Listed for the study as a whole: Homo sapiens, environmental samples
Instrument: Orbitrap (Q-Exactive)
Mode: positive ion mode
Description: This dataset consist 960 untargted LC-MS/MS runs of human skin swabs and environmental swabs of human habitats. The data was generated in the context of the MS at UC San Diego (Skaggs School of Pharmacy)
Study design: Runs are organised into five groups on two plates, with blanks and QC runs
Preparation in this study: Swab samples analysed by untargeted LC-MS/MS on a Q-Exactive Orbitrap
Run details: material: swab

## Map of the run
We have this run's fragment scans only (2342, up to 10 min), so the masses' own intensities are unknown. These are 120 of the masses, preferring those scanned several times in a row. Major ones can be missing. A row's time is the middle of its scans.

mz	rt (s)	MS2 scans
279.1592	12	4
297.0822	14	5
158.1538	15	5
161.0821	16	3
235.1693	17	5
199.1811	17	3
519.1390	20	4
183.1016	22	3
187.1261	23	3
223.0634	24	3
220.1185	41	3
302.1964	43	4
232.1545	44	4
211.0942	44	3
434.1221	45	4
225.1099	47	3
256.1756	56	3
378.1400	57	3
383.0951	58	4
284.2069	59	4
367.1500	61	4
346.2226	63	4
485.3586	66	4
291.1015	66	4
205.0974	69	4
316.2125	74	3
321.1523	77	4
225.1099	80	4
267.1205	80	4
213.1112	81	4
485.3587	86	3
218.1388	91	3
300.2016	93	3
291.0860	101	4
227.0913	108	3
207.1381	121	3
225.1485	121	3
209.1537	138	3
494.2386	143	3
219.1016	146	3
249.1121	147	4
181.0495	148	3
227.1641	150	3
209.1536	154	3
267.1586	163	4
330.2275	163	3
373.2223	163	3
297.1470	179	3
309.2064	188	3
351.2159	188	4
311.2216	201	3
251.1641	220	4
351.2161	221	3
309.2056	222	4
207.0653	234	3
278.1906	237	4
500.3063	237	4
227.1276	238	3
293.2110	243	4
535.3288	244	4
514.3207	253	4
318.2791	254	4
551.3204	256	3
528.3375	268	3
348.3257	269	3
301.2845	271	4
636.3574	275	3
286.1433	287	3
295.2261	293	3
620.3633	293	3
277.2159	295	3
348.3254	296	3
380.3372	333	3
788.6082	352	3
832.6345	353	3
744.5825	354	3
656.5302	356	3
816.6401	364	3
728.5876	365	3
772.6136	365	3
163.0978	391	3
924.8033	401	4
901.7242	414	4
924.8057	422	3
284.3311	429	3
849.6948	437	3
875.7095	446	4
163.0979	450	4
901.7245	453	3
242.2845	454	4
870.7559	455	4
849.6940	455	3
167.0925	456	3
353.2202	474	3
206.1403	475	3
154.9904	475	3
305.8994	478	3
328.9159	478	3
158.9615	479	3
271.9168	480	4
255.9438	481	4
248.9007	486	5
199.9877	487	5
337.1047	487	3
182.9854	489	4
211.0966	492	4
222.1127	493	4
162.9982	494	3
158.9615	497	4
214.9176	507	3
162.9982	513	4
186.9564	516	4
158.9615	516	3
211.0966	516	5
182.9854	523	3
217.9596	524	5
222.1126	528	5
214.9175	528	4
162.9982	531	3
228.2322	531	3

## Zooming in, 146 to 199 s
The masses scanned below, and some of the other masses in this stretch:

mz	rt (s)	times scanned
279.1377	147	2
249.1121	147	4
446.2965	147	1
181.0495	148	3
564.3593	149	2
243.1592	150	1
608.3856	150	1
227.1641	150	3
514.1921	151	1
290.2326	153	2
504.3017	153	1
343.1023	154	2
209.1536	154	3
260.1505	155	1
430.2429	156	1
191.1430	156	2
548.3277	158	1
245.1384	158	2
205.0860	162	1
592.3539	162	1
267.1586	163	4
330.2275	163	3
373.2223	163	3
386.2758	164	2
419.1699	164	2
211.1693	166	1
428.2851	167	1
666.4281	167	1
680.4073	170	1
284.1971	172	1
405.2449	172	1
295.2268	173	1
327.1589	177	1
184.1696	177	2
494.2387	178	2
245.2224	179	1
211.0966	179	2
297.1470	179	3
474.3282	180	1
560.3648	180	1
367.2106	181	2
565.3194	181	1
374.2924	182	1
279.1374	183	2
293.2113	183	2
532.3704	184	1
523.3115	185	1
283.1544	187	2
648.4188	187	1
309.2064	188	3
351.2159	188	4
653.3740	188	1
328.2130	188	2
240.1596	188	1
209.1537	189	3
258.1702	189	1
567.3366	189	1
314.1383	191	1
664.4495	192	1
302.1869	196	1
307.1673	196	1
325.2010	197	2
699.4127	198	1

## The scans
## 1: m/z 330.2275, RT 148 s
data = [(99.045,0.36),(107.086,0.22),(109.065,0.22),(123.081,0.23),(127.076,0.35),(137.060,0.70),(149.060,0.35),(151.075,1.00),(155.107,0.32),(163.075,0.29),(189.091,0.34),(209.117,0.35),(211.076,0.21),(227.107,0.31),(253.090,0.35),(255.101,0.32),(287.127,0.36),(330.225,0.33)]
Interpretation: Ion C17H32NO5+, likely [M+NH4]+ of C17H28O5; structure open. A better scan would help confirm this.
Annotated peaks:
  99.045 C5H7O2+
  107.086 C8H11+
  109.065 C7H9O+
  123.081 C8H11O+
  127.076 C7H11O2+
  137.060 C8H9O2+
  149.060 C9H9O2+
  151.075 C9H11O2+
  155.107 C9H15O2+
  163.075 C10H11O2+
  330.225 precursor

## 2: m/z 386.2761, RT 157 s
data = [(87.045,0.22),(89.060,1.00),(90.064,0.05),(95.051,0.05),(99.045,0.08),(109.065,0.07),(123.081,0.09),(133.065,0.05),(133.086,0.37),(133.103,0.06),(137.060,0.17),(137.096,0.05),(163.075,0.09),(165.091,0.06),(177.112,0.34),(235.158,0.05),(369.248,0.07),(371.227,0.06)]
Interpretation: Ion C17H40NO8+, likely [M+NH4]+ of C17H36O8; structure open. Likely class: Organooxygen compounds.
Annotated peaks:
  87.045 C4H7O2+
  89.060 C4H9O2+
  99.045 C5H7O2+
  109.065 C7H9O+
  123.081 C8H11O+
  133.065 C9H9O+
  137.060 C8H9O2+
  137.096 C9H13O+
  163.075 C10H11O2+
  165.091 C10H13O2+
  177.112 C8H17O4+
  369.248 C17H37O8+ (loss of NH3)
Chance of each structure for C17H36O8 [M+NH4]+:
  CC(O)COC(C)COC(C)COCCOCCOCCOCCO (in silico) (0.07)
  CC(CO)OCC(C)OCC(C)OCCOCCOCCOCCO (in silico) (0.06)
  other (0.87)

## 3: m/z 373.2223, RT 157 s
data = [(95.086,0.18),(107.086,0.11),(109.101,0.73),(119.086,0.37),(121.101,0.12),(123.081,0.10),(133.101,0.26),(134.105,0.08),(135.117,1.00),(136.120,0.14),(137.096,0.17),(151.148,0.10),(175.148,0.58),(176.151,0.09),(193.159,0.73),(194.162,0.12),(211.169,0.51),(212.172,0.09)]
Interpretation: Ion C19H33O7+, likely [M+H]+ of C19H32O7; structure open. Likely class: Fatty Acyls.
Annotated peaks:
  95.086 C7H11+
  107.086 C8H11+
  109.101 C8H13+
  119.086 C9H11+
  121.101 C9H13+
  123.081 C8H11O+
  135.117 C10H15+
  137.096 C9H13O+
  151.148 C11H19+
  175.148 C13H19+
  193.159 C13H21O+
  211.169 C13H23O2+
Chance of each structure for C19H32O7 [M+H]+:
  CC1=CC(=O)CC(C)(C)C1CCC(C)OC1OC(CO)C(O)C(O)C1O (0.12)
  other (0.88)

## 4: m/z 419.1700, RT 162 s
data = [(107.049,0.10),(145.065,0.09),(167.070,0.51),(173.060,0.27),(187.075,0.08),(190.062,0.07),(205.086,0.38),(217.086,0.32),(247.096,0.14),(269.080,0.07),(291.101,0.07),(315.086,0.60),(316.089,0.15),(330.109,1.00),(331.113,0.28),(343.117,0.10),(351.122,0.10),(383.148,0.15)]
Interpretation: Likely syringaresinol, COc1cc(C2OCC3C(c4cc(OC)c(O)c(OC)c4)OCC23)cc(OC)c1O or a close isomer (C22H26O8, [M+H]+).
Annotated peaks:
  107.049 C7H7O+
  145.065 C10H9O+
  167.070 C9H11O3+
  173.060 C11H9O2+
  187.075 C12H11O2+
  205.086 C12H13O3+
  217.086 C13H13O3+
  247.096 C14H15O4+
  269.080 C16H13O4+
  291.101 C19H15O3+
  315.086 C17H15O6+
  330.109 C18H18O6+•
  343.117 C19H19O6+ (loss of C3H8O2)
  351.122 C21H19O5+
  383.148 C22H23O6+ (loss of 2 H2O)
Chance of each structure for C22H26O8 [M+H]+:
  syringaresinol, COc1cc(C2OCC3C(c4cc(OC)c(O)c(OC)c4)OCC23)cc(OC)c1O (0.44)
  other (0.56)

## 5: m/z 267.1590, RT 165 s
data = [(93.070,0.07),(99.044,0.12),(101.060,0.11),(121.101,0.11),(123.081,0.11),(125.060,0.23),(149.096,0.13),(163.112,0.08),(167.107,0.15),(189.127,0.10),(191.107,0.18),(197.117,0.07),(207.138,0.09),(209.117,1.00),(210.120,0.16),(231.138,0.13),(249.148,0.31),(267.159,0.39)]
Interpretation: Composition C15H23O4+; not identified further.
Annotated peaks:
  93.070 C7H9+
  99.044 C5H7O2+
  101.060 C5H9O2+
  121.101 C9H13+
  123.081 C8H11O+
  125.060 C7H9O2+
  149.096 C10H13O+
  163.112 C11H15O+
  167.107 C10H15O2+
  189.127 C13H17O+ (loss of C2H6O3)
  191.107 C12H15O2+ (loss of C3H8O2)
  197.117 C11H17O3+ (loss of C4H6O)
  207.138 C13H19O2+ (loss of C2H4O2)
  209.117 C12H17O3+ (loss of C3H6O)
  231.138 C15H19O2+ (loss of 2 H2O)
  249.148 C15H21O3+ (loss of H2O)
  267.159 precursor

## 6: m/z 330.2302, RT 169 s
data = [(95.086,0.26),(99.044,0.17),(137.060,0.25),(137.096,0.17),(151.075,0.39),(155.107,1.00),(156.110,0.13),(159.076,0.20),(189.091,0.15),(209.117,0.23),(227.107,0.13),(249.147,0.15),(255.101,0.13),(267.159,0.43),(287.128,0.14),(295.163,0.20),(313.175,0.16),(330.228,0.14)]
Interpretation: Ion formula probably C17H32NO5+.
Annotated peaks:
  95.086 C7H11+
  99.044 C5H7O2+
  137.060 C8H9O2+
  137.096 C9H13O+
  151.075 C9H11O2+
  155.107 C9H15O2+
  267.159 C15H23O4+
  330.228 precursor

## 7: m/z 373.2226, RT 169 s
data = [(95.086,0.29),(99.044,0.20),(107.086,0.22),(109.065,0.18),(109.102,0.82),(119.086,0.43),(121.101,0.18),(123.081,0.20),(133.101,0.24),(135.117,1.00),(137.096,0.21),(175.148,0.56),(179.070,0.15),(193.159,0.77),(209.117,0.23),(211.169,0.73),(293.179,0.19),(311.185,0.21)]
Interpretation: Ion C19H33O7+, likely [M+H]+ of C19H32O7; structure open. Likely class: Fatty Acyls.
Annotated peaks:
  95.086 C7H11+
  99.044 C5H7O2+
  107.086 C8H11+
  109.065 C7H9O+
  109.102 C8H13+
  119.086 C9H11+
  121.101 C9H13+
  123.081 C8H11O+
  135.117 C10H15+
  137.096 C9H13O+
  175.148 C13H19+
  179.070 C10H11O3+
  193.159 C13H21O+
  209.117 C12H17O3+
  211.169 C13H23O2+
  311.185 C17H27O5+ (loss of C2H6O2)
Chance of each structure for C19H32O7 [M+H]+:
  CC1=CC(=O)CC(C)(C)C1CCC(C)OC1OC(CO)C(O)C(O)C1O (0.12)
  other (0.88)

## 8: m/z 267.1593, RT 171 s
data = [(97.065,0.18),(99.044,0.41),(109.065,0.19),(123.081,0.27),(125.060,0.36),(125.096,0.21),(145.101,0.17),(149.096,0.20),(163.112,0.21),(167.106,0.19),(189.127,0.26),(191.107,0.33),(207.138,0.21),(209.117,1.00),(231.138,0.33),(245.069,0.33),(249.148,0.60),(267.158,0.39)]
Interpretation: Composition C15H23O4+; not identified further.
Annotated peaks:
  97.065 C6H9O+
  99.044 C5H7O2+
  109.065 C7H9O+
  123.081 C8H11O+
  125.060 C7H9O2+
  125.096 C8H13O+
  145.101 C11H13+
  149.096 C10H13O+
  163.112 C11H15O+
  167.106 C10H15O2+
  189.127 C13H17O+ (loss of C2H6O3)
  191.107 C12H15O2+ (loss of C3H8O2)
  207.138 C13H19O2+ (loss of C2H4O2)
  209.117 C12H17O3+ (loss of C3H6O)
  231.138 C15H19O2+ (loss of 2 H2O)
  249.148 C15H21O3+ (loss of H2O)
  267.158 precursor

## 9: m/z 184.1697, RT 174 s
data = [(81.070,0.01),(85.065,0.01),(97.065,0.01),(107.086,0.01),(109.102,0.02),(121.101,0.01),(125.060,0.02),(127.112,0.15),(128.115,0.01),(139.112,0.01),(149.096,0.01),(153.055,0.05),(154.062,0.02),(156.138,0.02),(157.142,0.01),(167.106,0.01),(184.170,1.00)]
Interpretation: Composition C11H22NO+; not identified further. May be an in-source fragment.
Annotated peaks:
  85.065 C5H9O+ (loss of C6H13N)
  107.086 C8H11+
  109.102 C8H13+ (loss of C3H9NO)
  121.101 C9H13+
  127.112 C8H15O+ (loss of C3H7N)
  156.138 C9H18NO+ (loss of C2H4)
  184.170 precursor

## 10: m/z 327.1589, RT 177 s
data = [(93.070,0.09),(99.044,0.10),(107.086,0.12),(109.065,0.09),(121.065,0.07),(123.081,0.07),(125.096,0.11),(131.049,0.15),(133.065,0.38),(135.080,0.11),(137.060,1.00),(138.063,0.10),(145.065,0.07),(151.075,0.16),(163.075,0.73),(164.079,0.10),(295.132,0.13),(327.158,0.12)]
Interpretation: Composition C20H23O4+; not identified further.
Annotated peaks:
  93.070 C7H9+
  99.044 C5H7O2+
  107.086 C8H11+
  109.065 C7H9O+
  121.065 C8H9O+
  123.081 C8H11O+
  125.096 C8H13O+
  131.049 C9H7O+
  133.065 C9H9O+
  135.080 C9H11O+
  137.060 C8H9O2+
  145.065 C10H9O+
  151.075 C9H11O2+
  163.075 C10H11O2+
  295.132 C19H19O3+ (loss of CH4O)
  327.158 precursor

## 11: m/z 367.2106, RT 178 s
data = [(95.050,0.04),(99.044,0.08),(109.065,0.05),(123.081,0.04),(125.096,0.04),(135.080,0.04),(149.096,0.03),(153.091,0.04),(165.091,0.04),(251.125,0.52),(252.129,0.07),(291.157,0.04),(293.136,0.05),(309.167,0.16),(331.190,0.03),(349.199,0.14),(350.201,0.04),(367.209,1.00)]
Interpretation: Likely magnesium adduct ion: MgC16H36O5Cl+.

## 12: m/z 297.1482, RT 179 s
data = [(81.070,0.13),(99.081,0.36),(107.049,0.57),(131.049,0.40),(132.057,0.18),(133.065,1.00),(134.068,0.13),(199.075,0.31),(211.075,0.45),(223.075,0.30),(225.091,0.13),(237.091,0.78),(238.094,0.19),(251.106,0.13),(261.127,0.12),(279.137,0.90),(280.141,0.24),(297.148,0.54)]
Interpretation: Composition C19H21O3+; not identified further.
Annotated peaks:
  81.070 C6H9+
  99.081 C6H11O+
  107.049 C7H7O+
  131.049 C9H7O+
  132.057 C9H8O+•
  133.065 C9H9O+
  199.075 C13H11O2+ (loss of C6H10O)
  211.075 C14H11O2+ (loss of C5H10O)
  223.075 C15H11O2+ (loss of C4H10O)
  225.091 C15H13O2+ (loss of C4H8O)
  237.091 C16H13O2+ (loss of C3H8O)
  251.106 C17H15O2+ (loss of C2H6O)
  261.127 C19H17O+ (loss of 2 H2O)
  279.137 C19H19O2+ (loss of H2O)
  297.148 precursor

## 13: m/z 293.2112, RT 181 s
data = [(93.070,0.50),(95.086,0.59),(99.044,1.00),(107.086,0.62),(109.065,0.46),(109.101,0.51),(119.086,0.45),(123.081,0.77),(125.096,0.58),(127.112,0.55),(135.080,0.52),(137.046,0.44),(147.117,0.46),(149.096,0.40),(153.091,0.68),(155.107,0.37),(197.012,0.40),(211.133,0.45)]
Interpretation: Composition C18H29O3+; not identified further.
Annotated peaks:
  93.070 C7H9+
  95.086 C7H11+
  99.044 C5H7O2+
  107.086 C8H11+
  109.065 C7H9O+
  109.101 C8H13+
  119.086 C9H11+
  123.081 C8H11O+
  125.096 C8H13O+
  127.112 C8H15O+
  135.080 C9H11O+
  147.117 C11H15+
  149.096 C10H13O+
  153.091 C9H13O2+
  155.107 C9H15O2+
  211.133 C12H19O3+ (loss of C6H10)

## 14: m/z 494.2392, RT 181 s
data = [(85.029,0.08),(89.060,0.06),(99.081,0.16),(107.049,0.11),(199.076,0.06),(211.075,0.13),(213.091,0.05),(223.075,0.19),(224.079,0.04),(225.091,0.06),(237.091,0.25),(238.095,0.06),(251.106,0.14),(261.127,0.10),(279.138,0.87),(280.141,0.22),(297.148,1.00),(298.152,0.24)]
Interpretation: Ion C25H36NO9+, likely [M+NH4]+ of C25H32O9; structure open.
Annotated peaks:
  85.029 C4H5O2+
  89.060 C4H9O2+
  99.081 C6H11O+
  107.049 C7H7O+
  199.076 C13H11O2+
  211.075 C14H11O2+
  213.091 C14H13O2+
  223.075 C15H11O2+
  225.091 C15H13O2+
  237.091 C16H13O2+
  251.106 C17H15O2+
  261.127 C19H17O+
  297.148 C19H21O3+

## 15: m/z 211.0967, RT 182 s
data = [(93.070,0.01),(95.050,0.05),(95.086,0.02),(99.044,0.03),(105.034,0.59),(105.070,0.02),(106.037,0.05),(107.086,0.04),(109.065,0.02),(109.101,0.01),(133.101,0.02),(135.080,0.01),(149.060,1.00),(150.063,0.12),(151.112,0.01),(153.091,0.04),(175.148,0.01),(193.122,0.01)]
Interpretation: [M+H]+ of C11H14O4, probably 2-(2-Hydroxyethoxy)ethyl benzoate, O=C(OCCOCCO)c1ccccc1. Likely class: Benzene and substituted derivatives.
Annotated peaks:
  95.050 C6H7O+
  105.034 C7H5O+ benzoyl
  149.060 C9H9O2+ (*CCOC(=O)c1ccccc1)
  153.091 C9H13O2+ (loss of C2H2O2)
Chance of each structure for C11H14O4 [M+H]+:
  2-(2-Hydroxyethoxy)ethyl benzoate, O=C(OCCOCCO)c1ccccc1 (0.75)
  other (0.25)

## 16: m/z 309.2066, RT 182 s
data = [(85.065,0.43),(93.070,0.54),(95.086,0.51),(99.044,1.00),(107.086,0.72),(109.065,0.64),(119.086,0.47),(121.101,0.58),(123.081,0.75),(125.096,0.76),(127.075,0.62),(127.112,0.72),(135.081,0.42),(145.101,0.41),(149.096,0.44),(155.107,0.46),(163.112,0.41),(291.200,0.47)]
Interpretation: Composition C18H29O4+; not identified further.
Annotated peaks:
  85.065 C5H9O+
  93.070 C7H9+
  95.086 C7H11+
  99.044 C5H7O2+
  107.086 C8H11+
  109.065 C7H9O+
  119.086 C9H11+
  121.101 C9H13+
  123.081 C8H11O+
  125.096 C8H13O+
  127.075 C7H11O2+
  127.112 C8H15O+
  135.081 C9H11O+
  145.101 C11H13+
  149.096 C10H13O+
  155.107 C9H15O2+
  163.112 C11H15O+

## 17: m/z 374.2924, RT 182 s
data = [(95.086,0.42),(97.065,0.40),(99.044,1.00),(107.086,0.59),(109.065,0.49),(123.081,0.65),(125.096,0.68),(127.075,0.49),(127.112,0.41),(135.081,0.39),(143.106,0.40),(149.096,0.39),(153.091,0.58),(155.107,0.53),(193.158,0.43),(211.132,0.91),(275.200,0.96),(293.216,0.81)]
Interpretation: Fragments with one fitting formula: 127.112 C8H15O+, 109.065 C7H9O+, 107.086 C8H11+, 99.044 C5H7O2+, 97.065 C6H9O+, 95.086 C7H11+. No confident formula. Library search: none.

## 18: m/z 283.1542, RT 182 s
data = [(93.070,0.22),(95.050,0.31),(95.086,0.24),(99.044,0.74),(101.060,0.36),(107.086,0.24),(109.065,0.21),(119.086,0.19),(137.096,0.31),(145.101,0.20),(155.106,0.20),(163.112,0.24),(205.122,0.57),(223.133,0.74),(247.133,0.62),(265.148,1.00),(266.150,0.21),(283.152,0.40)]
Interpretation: Ion C15H23O5+, likely [M+H]+ of C15H22O5; structure open.
Annotated peaks:
  93.070 C7H9+
  95.050 C6H7O+
  95.086 C7H11+
  99.044 C5H7O2+
  101.060 C5H9O2+
  107.086 C8H11+
  109.065 C7H9O+
  119.086 C9H11+
  137.096 C9H13O+
  145.101 C11H13+
  155.106 C9H15O2+
  163.112 C11H15O+
  205.122 C13H17O2+ (loss of C2H6O3)
  223.133 C13H19O3+ (loss of C2H4O2)
  247.133 C15H19O3+ (loss of 2 H2O)
  283.152 precursor
Chance of each structure for C15H22O5 [M+H]+:
  artemisinin, CC1CCC2C(C)C(=O)OC3OC4(C)CCC1C32OO4 (0.11)
  CC(C=CC1(O)C2(C)COC1(C)CC(O)C2)=CC(=O)O (0.08)
  CC1CCC2C3(COC4OC5(C)CCC1C42OO5)CO3 (0.04)
  Merulin C, (rel)-, CC1(C)C=CC(=O)C2(C)OOC3CC12CCC3(O)CO (0.04)
  other (0.73)

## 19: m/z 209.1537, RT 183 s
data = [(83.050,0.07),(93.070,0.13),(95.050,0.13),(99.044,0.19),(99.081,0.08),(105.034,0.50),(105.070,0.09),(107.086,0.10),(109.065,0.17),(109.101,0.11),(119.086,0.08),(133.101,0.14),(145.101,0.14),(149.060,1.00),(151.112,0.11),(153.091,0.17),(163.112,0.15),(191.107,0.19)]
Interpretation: Ion C13H21O2+, likely [M+H]+ of C13H20O2; structure open.
Annotated peaks:
  83.050 C5H7O+
  93.070 C7H9+
  95.050 C6H7O+
  99.044 C5H7O2+
  99.081 C6H11O+
  105.034 C7H5O+
  105.070 C8H9+
  107.086 C8H11+
  109.065 C7H9O+
  109.101 C8H13+
  119.086 C9H11+ (loss of C4H10O2)
  145.101 C11H13+
  151.112 C10H15O+ (loss of C3H6O)
  153.091 C9H13O2+ (loss of C4H8)
  163.112 C11H15O+ (loss of C2H6O)
Chance of each structure for C13H20O2 [M+H]+:
  CC(=O)C=CC12OC1(C)CCCC2(C)C (0.16)
  hydroxy-beta-ionone, CC(=O)C=CC1=C(C)CC(O)CC1(C)C (0.05)
  other (0.79)

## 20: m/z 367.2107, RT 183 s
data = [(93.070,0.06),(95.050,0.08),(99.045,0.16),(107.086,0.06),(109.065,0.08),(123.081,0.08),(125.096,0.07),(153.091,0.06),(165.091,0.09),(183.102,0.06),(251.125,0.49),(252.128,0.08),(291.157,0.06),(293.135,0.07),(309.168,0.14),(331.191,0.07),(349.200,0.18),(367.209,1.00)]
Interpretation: Likely magnesium adduct ion: MgC16H36O5Cl+.

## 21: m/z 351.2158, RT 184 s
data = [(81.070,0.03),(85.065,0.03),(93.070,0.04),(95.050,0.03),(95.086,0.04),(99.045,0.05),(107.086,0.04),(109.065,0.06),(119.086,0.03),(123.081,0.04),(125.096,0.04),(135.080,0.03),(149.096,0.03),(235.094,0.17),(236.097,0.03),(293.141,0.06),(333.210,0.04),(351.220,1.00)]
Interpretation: Fragments with one fitting formula: 123.081 C8H11O+, 119.086 C9H11+, 109.065 C7H9O+, 107.086 C8H11+, 99.045 C5H7O2+, 95.086 C7H11+, 95.050 C6H7O+, 93.070 C7H9+, 85.065 C5H9O+, 81.070 C6H9+. No confident formula. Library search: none.

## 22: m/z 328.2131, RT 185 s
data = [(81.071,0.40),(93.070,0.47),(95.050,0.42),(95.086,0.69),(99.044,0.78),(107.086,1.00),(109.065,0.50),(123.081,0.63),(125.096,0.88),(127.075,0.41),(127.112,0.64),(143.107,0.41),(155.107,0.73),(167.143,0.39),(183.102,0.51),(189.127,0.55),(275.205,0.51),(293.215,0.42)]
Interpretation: Ion formula probably C17H30NO5+. May be an in-source fragment.
Annotated peaks:
  81.071 C6H9+
  93.070 C7H9+
  95.050 C6H7O+
  95.086 C7H11+
  99.044 C5H7O2+
  107.086 C8H11+
  109.065 C7H9O+
  123.081 C8H11O+
  125.096 C8H13O+
  127.075 C7H11O2+
  127.112 C8H15O+
  143.107 C8H15O2+
  155.107 C9H15O2+
  167.143 C11H19O+
  183.102 C10H15O3+

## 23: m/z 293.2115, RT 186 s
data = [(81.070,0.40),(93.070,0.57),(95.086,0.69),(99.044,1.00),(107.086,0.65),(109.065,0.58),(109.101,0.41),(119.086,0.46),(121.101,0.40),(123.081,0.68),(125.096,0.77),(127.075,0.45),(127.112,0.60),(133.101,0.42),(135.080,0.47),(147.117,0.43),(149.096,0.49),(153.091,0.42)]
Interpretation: Composition C18H29O3+; not identified further.
Annotated peaks:
  81.070 C6H9+
  93.070 C7H9+
  95.086 C7H11+
  99.044 C5H7O2+
  107.086 C8H11+
  109.065 C7H9O+
  109.101 C8H13+
  119.086 C9H11+
  121.101 C9H13+
  123.081 C8H11O+
  125.096 C8H13O+
  127.075 C7H11O2+
  127.112 C8H15O+
  135.080 C9H11O+
  147.117 C11H15+
  149.096 C10H13O+
  153.091 C9H13O2+

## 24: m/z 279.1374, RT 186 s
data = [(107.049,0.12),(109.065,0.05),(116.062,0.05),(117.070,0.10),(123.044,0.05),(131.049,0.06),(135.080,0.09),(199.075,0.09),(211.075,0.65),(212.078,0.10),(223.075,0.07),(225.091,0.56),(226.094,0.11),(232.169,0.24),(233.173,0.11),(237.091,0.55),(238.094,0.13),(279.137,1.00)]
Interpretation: Tentatively Oc1ccc2cc1Oc1ccc(cc1)CCC=CC=CC2 or a related isomer (C19H18O2, [M+H]+).
Annotated peaks:
  107.049 C7H7O+
  109.065 C7H9O+
  117.070 C9H9+
  123.044 C7H7O2+
  131.049 C9H7O+
  135.080 C9H11O+
  199.075 C13H11O2+ (loss of C6H8)
  211.075 C14H11O2+ (loss of C5H8)
  223.075 C15H11O2+ (loss of C4H8)
  225.091 C15H13O2+ (loss of C4H6)
  237.091 C16H13O2+ (loss of C3H6)
  279.137 precursor
Chance of each structure for C19H18O2 [M+H]+:
  Oc1ccc2cc1Oc1ccc(cc1)CCC=CC=CC2 (0.41)
  Oc1ccc2cc1-c1cc(ccc1O)CCC=CC=CC2 (0.03)
  other (0.56)

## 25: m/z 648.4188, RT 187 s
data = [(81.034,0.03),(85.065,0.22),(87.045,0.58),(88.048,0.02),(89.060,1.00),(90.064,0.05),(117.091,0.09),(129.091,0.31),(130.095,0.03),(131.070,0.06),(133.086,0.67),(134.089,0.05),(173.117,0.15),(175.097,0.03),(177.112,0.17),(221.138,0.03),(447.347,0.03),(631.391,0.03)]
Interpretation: Tentatively C=CCOCCOCCOCCOCCOCCOCCOCCOCCOCCOCCOCCOCCOCCO (C29H58O14, [M+NH4]+).
Annotated peaks:
  85.065 C5H9O+
  87.045 C4H7O2+
  89.060 C4H9O2+
  117.091 C6H13O2+
  129.091 C7H13O2+
  131.070 C6H11O3+
  173.117 C9H17O3+
  177.112 C8H17O4+
Chance of each structure for C29H58O14 [M+NH4]+:
  C=CCOCCOCCOCCOCCOCCOCCOCCOCCOCCOCCOCCOCCOCCO (0.50)
  C=C(C)OCCOCCOCCOCCOCCOCCOCCOCCOCCOCCOCCOCCOCCO (in silico) (0.03)
  other (0.47)

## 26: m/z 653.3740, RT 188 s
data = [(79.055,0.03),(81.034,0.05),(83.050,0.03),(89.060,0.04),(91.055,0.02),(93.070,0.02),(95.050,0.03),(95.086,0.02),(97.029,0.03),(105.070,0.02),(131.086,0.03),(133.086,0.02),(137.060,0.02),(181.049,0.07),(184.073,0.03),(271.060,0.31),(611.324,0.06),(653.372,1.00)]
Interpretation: Elutes with scan 25, and together they fit one molecule, C29H58O14, as [M+NH4]+ there and [M+Na]+ here. That would make the ion C29H58NaO14+.
Annotated peaks:
  79.055 C6H7+
  81.034 C5H5O+
  83.050 C5H7O+
  89.060 C4H9O2+
  91.055 C7H7+
  93.070 C7H9+
  95.050 C6H7O+
  95.086 C7H11+
  97.029 C5H5O2+
  105.070 C8H9+
  131.086 C10H11+
  137.060 C8H9O2+
  181.049 C9H9O4+
  271.060 C15H11O5+
  611.324 C26H52NaO14+ (loss of C3H6)
  653.372 precursor

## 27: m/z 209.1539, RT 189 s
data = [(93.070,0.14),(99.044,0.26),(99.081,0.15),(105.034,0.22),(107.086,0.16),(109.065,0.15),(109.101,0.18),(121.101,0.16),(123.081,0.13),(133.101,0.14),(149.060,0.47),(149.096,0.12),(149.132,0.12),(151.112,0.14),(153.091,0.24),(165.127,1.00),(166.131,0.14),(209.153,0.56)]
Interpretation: Ion C13H21O2+, likely [M+H]+ of C13H20O2; structure open.
Annotated peaks:
  93.070 C7H9+
  99.044 C5H7O2+
  99.081 C6H11O+
  105.034 C7H5O+
  107.086 C8H11+
  109.065 C7H9O+
  109.101 C8H13+
  121.101 C9H13+ (loss of C4H8O2)
  123.081 C8H11O+ (loss of C5H10O)
  149.096 C10H13O+ (loss of C3H8O)
  149.132 C11H17+ (loss of C2H4O2)
  151.112 C10H15O+ (loss of C3H6O)
  153.091 C9H13O2+ (loss of C4H8)
  165.127 C11H17O+ (loss of C2H4O)
  209.153 precursor

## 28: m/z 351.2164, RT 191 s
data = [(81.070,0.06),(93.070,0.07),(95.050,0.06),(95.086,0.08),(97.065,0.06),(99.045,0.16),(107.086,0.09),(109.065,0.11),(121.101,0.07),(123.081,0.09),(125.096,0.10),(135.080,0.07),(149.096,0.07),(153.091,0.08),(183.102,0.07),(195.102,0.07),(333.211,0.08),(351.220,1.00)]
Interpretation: Ranked ion formulas (unconfirmed): C20H31O5+, score 0.78. Assuming C20H31O5+: fragment formulas: 195.102 C11H15O3+, 183.102 C10H15O3+, 153.091 C9H13O2+, 149.096 C10H13O+, 135.080 C9H11O+, 125.096 C8H13O+, 123.081 C8H11O+, 121.101 C9H13+, 109.065 C7H9O+, 107.086 C8H11+, 99.045 C5H7O2+, 97.065 C6H9O+, 95.086 C7H11+, 95.050 C6H7O+, 93.070 C7H9+, 81.070 C6H9+. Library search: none. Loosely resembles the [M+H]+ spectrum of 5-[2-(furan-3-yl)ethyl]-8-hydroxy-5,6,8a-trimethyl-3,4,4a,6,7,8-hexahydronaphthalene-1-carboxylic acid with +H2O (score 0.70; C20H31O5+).

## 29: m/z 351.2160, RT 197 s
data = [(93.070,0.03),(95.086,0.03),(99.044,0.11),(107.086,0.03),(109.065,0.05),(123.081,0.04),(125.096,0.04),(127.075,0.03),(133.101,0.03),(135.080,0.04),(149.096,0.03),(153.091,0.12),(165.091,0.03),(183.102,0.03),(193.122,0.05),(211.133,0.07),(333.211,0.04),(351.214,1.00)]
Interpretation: Ranked ion formulas (unconfirmed): C20H31O5+, score 0.67. Assuming C20H31O5+: assigned ions: 211.133 C12H19O3+, 193.122 C12H17O2+, 183.102 C10H15O3+, 165.091 C10H13O2+, 153.091 C9H13O2+, 149.096 C10H13O+, 135.080 C9H11O+, 127.075 C7H11O2+, 125.096 C8H13O+, 123.081 C8H11O+, 109.065 C7H9O+, 107.086 C8H11+, 99.044 C5H7O2+, 95.086 C7H11+, 93.070 C7H9+. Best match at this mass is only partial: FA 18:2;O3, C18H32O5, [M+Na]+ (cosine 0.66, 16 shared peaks). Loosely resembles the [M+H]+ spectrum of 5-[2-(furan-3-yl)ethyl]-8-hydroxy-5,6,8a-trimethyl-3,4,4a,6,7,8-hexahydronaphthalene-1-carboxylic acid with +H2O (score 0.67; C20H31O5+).

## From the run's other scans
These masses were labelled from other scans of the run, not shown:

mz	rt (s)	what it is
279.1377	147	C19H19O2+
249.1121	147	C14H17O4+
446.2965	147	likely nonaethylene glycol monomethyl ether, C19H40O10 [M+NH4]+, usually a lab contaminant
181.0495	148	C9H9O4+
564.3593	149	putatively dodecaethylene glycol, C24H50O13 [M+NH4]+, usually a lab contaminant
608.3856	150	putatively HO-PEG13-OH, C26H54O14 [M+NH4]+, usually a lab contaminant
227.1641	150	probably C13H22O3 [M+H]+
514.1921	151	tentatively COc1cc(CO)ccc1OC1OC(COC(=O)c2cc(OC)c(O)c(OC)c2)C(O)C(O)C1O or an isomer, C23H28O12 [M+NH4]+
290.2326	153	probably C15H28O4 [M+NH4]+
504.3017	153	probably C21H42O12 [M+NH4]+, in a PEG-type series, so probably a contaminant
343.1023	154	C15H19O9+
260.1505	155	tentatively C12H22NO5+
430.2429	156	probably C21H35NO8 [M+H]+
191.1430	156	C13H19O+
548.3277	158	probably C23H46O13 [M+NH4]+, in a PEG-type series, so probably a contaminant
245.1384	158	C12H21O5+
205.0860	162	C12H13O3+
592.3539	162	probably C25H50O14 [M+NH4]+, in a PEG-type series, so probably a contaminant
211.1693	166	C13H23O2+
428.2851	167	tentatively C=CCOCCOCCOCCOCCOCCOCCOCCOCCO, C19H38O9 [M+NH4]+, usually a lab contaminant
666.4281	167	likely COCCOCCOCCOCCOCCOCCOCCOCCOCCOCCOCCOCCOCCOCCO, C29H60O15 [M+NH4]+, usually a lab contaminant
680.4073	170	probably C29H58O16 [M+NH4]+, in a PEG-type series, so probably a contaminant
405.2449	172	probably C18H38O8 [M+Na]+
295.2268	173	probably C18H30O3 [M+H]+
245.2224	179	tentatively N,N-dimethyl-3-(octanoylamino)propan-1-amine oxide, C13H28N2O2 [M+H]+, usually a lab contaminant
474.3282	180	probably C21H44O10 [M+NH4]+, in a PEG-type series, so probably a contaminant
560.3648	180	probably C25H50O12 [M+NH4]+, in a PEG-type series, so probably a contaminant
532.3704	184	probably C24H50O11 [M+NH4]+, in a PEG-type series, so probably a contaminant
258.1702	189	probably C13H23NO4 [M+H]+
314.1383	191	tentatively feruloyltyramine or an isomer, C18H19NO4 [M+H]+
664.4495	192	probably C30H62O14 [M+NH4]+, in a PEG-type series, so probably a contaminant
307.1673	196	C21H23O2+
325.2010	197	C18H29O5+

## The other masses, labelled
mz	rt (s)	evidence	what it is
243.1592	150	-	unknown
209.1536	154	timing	probably [M+H-H2O]+ of the molecule that gives 227.1641 (C13H22O3)
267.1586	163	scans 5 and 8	C15H23O4+
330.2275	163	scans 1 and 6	probably C17H28O5 [M+NH4]+
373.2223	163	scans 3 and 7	probably C19H32O7 [M+H]+
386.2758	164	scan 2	probably C17H36O8 [M+NH4]+, in a PEG-type series, so probably a contaminant
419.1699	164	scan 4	likely syringaresinol or an isomer, C22H26O8 [M+H]+
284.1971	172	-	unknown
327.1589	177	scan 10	C20H23O4+
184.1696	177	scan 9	C11H22NO+
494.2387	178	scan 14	probably C25H32O9 [M+NH4]+
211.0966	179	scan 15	likely 2-(2-Hydroxyethoxy)ethyl benzoate, C11H14O4 [M+H]+, usually a lab contaminant
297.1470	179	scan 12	C19H21O3+
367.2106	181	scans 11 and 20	probably a magnesium adduct ion
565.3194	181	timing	probably [M+Na]+ of the molecule that gives 560.3648 (C25H50O12), in a PEG-type series, so probably a contaminant
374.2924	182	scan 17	unknown
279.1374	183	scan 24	tentatively Oc1ccc2cc1Oc1ccc(cc1)CCC=CC=CC2 or an isomer, C19H18O2 [M+H]+
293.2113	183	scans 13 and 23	C18H29O3+
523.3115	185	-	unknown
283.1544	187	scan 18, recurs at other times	probably C15H22O5 [M+H]+ (perhaps background, or a peak's tail)
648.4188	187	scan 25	tentatively C=CCOCCOCCOCCOCCOCCOCCOCCOCCOCCOCCOCCOCCOCCO, C29H58O14 [M+NH4]+, usually a lab contaminant
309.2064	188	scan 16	C18H29O4+
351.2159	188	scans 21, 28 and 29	unknown
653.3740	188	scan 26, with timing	probably [M+Na]+ of the molecule that gives 648.4188 (tentatively C=CCOCCOCCOCCOCCOCCOCCOCCOCCOCCOCCOCCOCCOCCO), usually a lab contaminant
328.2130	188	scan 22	tentatively C17H30NO5+
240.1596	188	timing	probably [M+H-H2O]+ of the molecule that gives 258.1702 (C13H23NO4)
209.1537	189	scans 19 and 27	probably C13H20O2 [M+H]+
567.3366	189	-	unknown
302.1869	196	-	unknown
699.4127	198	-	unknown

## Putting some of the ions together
- At 150 s, 2 masses probably come from one molecule, C13H22O3: 227.1641 [M+H]+ and 209.1536 [M+H-H2O]+.
- At 180 s, 2 masses probably come from one molecule, C25H50O12, in a PEG-type series, so probably a contaminant: 560.3648 [M+NH4]+ and 565.3194 [M+Na]+.
- At 187 s, 2 masses probably come from one molecule, tentatively C=CCOCCOCCOCCOCCOCCOCCOCCOCCOCCOCCOCCOCCOCCO (C29H58O14), usually a lab contaminant: 648.4188 [M+NH4]+ and 653.3740 [M+Na]+.
- At 189 s, 2 masses probably come from one molecule, C13H23NO4: 258.1702 [M+H]+ and 240.1596 [M+H-H2O]+.